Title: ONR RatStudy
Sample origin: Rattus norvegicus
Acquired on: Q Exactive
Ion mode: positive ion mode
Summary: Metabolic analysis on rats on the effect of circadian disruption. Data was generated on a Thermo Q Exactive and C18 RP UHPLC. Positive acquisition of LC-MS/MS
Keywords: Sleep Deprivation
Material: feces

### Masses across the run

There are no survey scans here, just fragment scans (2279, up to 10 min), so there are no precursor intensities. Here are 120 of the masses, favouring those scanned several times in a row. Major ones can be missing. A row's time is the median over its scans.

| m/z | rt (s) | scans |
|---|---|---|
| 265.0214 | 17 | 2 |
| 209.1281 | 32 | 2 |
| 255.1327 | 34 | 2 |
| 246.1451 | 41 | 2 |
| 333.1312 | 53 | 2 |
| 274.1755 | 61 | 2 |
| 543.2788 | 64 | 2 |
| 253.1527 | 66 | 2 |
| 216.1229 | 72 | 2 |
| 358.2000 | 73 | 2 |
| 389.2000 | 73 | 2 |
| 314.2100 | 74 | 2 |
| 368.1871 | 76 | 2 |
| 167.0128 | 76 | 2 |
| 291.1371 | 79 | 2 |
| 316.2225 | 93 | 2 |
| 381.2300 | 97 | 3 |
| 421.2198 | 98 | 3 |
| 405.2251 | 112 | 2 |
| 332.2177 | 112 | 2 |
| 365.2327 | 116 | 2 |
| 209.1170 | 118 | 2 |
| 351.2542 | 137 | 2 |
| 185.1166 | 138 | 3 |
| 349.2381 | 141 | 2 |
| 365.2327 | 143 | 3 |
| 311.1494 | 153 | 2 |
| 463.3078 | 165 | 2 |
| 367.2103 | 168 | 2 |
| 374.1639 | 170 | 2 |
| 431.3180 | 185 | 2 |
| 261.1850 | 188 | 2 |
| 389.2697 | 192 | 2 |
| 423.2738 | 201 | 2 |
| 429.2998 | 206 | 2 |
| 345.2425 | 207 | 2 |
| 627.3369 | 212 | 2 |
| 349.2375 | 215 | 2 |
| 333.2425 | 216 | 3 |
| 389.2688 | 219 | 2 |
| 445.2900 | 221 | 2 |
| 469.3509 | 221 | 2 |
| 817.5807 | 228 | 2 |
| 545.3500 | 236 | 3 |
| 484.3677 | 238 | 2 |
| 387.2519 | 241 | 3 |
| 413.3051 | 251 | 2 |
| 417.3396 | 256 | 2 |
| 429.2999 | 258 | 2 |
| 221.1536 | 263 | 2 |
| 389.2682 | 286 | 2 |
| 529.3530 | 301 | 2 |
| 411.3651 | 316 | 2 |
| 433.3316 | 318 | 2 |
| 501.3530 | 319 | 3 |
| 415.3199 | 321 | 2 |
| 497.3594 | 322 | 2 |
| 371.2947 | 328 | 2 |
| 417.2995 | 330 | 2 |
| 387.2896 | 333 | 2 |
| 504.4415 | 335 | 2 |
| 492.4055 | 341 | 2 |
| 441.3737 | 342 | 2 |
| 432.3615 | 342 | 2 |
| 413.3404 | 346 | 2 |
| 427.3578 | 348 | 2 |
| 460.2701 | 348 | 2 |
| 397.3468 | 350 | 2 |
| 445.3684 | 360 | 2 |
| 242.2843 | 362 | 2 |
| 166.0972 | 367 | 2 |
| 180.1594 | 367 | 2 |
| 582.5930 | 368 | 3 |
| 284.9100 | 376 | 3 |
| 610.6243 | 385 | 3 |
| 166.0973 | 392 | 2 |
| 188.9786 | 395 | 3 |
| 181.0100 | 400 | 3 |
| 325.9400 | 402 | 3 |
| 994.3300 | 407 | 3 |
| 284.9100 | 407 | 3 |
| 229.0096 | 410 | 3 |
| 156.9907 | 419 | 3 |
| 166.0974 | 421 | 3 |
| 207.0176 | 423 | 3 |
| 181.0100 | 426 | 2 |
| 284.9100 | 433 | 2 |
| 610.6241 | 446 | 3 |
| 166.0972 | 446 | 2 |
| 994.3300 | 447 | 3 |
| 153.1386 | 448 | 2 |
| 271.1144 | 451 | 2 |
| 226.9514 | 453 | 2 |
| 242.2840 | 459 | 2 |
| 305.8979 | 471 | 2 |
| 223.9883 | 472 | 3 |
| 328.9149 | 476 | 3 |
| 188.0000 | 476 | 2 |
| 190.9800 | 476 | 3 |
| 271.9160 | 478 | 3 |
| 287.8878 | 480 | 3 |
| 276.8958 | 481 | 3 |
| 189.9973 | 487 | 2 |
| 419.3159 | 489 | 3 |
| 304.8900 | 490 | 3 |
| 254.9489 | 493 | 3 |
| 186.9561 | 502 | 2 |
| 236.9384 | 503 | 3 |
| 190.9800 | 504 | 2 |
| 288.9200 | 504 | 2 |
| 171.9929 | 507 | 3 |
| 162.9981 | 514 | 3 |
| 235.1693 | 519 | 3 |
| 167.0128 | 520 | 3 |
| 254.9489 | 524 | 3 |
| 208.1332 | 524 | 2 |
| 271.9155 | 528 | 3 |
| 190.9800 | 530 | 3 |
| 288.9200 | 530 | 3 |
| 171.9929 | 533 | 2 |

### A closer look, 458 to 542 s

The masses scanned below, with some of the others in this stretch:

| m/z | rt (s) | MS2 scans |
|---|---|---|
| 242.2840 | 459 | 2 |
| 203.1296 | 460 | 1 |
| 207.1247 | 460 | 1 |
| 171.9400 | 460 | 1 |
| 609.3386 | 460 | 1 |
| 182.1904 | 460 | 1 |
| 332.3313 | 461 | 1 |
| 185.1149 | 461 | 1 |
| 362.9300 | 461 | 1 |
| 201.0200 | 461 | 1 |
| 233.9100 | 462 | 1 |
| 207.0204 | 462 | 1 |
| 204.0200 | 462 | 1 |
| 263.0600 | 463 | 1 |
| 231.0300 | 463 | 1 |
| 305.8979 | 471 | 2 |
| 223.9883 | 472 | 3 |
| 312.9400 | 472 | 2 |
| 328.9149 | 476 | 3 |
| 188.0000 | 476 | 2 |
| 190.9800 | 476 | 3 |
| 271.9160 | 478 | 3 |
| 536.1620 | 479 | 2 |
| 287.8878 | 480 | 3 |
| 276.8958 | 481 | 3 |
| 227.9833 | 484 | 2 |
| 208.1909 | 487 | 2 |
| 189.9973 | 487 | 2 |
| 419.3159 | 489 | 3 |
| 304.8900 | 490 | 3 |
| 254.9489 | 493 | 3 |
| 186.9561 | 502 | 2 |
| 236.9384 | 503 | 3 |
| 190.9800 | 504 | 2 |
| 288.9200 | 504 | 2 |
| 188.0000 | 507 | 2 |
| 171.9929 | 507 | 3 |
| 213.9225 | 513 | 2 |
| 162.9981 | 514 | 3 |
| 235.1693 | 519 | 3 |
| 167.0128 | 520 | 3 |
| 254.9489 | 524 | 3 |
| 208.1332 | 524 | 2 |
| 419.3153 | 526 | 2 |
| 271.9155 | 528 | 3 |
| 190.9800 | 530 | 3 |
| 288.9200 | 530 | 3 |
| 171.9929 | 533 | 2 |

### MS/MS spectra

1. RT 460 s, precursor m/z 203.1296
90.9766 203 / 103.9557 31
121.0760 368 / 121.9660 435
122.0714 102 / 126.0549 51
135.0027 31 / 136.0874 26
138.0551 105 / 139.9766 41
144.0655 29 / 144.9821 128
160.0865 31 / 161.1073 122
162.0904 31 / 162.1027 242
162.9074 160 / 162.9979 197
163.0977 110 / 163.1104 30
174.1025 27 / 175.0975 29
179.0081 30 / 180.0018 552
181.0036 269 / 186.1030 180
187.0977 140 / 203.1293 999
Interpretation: Best ion formula, uncertain: C11H15N4+. A better scan would help confirm this.

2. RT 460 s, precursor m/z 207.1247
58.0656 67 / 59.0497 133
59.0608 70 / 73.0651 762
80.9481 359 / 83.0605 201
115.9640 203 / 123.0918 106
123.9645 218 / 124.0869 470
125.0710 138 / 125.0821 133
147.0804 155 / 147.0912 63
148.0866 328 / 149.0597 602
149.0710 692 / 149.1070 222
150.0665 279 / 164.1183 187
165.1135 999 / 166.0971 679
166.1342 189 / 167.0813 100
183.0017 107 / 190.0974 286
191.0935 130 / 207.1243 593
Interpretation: Best ion formula, uncertain: C10H15N4O+. A better scan would help confirm this.
Annotated peaks:
  58.0656 C3H8N+
  59.0497 C3H7O+
  59.0608 C2H7N2+
  73.0651 C4H9O+
  83.0605 C4H7N2+
  123.0918 C7H11N2+
  124.0869 C6H10N3+
  125.0710 C6H9N2O+
  125.0821 C5H9N4+
  147.0912 C9H11N2+
  148.0866 C8H10N3+
  149.0710 C8H9N2O+
  149.1070 C9H13N2+
  150.0665 C7H8N3O+
  164.1183 C9H14N3+
  165.1135 C8H13N4+
  166.0971 C8H12N3O+
  190.0974 C10H12N3O+
  191.0935 C9H11N4O+
  207.1243 C10H15N4O+ precursor

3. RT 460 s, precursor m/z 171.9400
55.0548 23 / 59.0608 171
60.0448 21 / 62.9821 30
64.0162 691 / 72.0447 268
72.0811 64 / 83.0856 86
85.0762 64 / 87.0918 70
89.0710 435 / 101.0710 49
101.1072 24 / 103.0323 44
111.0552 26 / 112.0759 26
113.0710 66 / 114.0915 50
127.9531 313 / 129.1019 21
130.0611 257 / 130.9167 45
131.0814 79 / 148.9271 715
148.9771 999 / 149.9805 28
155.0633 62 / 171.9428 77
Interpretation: Unknown.

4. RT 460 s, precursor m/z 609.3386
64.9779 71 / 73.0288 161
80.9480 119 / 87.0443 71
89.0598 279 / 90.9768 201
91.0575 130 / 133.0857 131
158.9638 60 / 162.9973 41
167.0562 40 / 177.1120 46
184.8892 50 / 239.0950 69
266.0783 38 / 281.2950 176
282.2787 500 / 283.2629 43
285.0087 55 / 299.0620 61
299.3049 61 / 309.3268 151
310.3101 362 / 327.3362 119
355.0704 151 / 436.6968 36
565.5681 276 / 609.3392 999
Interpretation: Ion formula C34H50NaO8+; adduct and structure open. This ion alone may not settle the call. Some main peaks are unassigned, so the spectrum may be mixed.

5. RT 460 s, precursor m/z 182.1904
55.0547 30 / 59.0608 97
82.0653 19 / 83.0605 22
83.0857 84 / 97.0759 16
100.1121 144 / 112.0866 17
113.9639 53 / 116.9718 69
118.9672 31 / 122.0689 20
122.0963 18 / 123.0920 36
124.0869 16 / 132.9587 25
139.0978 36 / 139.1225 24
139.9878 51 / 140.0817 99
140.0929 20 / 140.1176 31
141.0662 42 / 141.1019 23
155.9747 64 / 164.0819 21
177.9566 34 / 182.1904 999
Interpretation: Ion formula C12H24N+; adduct and structure open.

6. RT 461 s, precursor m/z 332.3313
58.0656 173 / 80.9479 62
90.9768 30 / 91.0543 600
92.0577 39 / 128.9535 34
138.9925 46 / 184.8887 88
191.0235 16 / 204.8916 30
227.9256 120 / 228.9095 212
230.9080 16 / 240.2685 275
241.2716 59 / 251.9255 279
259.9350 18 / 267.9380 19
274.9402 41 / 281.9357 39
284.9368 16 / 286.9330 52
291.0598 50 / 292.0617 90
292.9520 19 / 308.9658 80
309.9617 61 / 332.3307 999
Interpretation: Likely Benzyl-dimethyl-tetradecylammonium, CCCCCCCCCCCCCC[N+](C)(C)Cc1ccccc1 or a close isomer (C23H42N, [M]+).
Annotated peaks:
  58.0656 C3H8N+
  91.0543 C7H7+
  240.2685 C16H34N+
  332.3307 C23H42N+ precursor

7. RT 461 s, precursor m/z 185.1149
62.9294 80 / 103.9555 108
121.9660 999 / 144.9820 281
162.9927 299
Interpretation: Likely inorganic or metal-containing ion.

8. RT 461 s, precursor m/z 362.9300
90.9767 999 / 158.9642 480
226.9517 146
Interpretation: Likely salt cluster ion.

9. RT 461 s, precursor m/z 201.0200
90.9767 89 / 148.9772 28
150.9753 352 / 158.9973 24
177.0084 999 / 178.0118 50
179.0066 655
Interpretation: Probably not a sample metabolite as such: iron adduct ion, FeC7H13O3+.

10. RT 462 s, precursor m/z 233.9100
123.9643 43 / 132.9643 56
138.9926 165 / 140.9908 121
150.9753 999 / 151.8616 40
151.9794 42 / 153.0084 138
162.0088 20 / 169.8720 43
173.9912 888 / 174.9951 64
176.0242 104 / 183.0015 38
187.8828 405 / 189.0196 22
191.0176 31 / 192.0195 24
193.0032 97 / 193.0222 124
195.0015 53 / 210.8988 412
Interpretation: Likely inorganic or metal-containing ion. A better scan would help confirm this.

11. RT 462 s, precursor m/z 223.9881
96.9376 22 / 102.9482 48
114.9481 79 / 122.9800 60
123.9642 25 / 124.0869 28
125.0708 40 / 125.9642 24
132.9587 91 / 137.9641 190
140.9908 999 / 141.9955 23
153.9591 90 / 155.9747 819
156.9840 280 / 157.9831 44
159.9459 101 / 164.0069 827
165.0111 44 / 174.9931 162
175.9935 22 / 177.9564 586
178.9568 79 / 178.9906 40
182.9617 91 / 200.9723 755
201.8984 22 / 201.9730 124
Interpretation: Likely inorganic or metal-containing ion.

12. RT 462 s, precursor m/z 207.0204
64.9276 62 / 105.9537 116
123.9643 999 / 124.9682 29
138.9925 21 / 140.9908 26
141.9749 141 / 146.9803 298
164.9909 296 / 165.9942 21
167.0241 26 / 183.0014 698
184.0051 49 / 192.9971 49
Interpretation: Likely inorganic or metal-containing ion. A better scan would help confirm this.

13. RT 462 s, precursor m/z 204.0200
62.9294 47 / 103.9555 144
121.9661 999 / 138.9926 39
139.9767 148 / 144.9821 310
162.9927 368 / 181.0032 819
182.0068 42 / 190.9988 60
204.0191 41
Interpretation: Likely metal adduct ion.

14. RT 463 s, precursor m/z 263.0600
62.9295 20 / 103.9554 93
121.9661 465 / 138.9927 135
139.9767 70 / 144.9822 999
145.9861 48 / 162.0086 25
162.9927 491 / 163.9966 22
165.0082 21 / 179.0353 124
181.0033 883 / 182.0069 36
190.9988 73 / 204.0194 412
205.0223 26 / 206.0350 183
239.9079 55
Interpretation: Probably not a sample metabolite as such: iron adduct ion, FeC12H17NO2+.

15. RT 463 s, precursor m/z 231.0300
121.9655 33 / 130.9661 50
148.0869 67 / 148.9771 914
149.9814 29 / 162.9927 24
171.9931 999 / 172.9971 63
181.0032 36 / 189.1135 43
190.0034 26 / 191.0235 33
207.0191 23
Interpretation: Probably not a sample metabolite as such: iron adduct ion, FeC6H13N3O3+.

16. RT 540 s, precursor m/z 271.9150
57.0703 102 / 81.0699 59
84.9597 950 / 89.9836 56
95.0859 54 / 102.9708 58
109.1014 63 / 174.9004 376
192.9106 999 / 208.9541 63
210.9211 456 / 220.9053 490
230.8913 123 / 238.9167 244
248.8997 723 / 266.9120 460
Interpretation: Likely inorganic or metal-containing ion.

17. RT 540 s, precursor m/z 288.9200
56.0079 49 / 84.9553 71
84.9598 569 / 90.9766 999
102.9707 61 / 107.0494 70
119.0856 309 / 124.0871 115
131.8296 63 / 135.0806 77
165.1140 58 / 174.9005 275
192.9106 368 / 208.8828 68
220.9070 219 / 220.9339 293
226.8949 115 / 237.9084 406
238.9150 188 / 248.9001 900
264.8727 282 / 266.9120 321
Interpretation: Likely inorganic or metal-containing ion.

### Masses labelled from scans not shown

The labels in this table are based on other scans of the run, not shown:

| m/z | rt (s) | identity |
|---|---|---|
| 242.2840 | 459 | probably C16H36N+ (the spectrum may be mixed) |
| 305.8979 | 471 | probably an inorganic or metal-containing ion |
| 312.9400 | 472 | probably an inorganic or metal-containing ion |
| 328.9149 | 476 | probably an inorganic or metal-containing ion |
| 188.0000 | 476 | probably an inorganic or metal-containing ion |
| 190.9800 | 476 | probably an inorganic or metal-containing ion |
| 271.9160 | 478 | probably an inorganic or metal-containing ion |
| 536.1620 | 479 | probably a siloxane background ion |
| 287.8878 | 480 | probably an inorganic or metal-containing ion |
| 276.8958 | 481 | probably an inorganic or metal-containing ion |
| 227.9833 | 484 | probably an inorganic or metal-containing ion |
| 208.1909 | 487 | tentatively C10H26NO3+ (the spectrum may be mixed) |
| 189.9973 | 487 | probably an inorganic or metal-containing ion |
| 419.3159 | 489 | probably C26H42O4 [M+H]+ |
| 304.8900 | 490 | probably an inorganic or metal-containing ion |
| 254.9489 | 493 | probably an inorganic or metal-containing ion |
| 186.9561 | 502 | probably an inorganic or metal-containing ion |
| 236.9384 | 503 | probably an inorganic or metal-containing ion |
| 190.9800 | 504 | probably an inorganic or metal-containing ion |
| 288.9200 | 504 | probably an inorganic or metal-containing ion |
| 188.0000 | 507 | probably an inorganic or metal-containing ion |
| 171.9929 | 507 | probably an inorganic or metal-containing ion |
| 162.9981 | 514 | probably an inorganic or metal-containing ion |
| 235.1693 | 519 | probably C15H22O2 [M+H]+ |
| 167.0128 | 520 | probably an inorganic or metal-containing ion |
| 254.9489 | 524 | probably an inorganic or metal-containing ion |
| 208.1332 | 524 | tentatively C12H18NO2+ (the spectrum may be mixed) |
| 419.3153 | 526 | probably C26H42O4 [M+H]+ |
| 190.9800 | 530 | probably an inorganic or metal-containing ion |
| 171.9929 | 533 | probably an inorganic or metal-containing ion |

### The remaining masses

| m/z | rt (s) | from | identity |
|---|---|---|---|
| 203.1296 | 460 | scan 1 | tentatively C11H15N4+ |
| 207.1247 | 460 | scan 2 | tentatively C10H15N4O+ |
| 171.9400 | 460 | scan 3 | no label |
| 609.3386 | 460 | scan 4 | probably C34H50NaO8+ (the spectrum may be mixed) |
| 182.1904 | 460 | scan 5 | probably C12H24N+ |
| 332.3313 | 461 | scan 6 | likely Benzyl-dimethyl-tetradecylammonium or an isomer, C23H42N [M]+, usually a lab contaminant |
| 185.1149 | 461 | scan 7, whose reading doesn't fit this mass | no label |
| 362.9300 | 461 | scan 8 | probably a salt cluster ion |
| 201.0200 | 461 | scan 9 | probably an iron adduct ion |
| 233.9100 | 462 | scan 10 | probably an inorganic or metal-containing ion |
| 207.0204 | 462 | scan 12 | probably an inorganic or metal-containing ion |
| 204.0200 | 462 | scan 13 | probably a metal adduct ion |
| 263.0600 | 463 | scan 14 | probably an iron adduct ion |
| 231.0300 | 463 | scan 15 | probably an iron adduct ion |
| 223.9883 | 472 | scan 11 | probably an inorganic or metal-containing ion |
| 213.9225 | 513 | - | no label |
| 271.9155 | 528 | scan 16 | probably an inorganic or metal-containing ion |
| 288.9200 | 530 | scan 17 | probably an inorganic or metal-containing ion |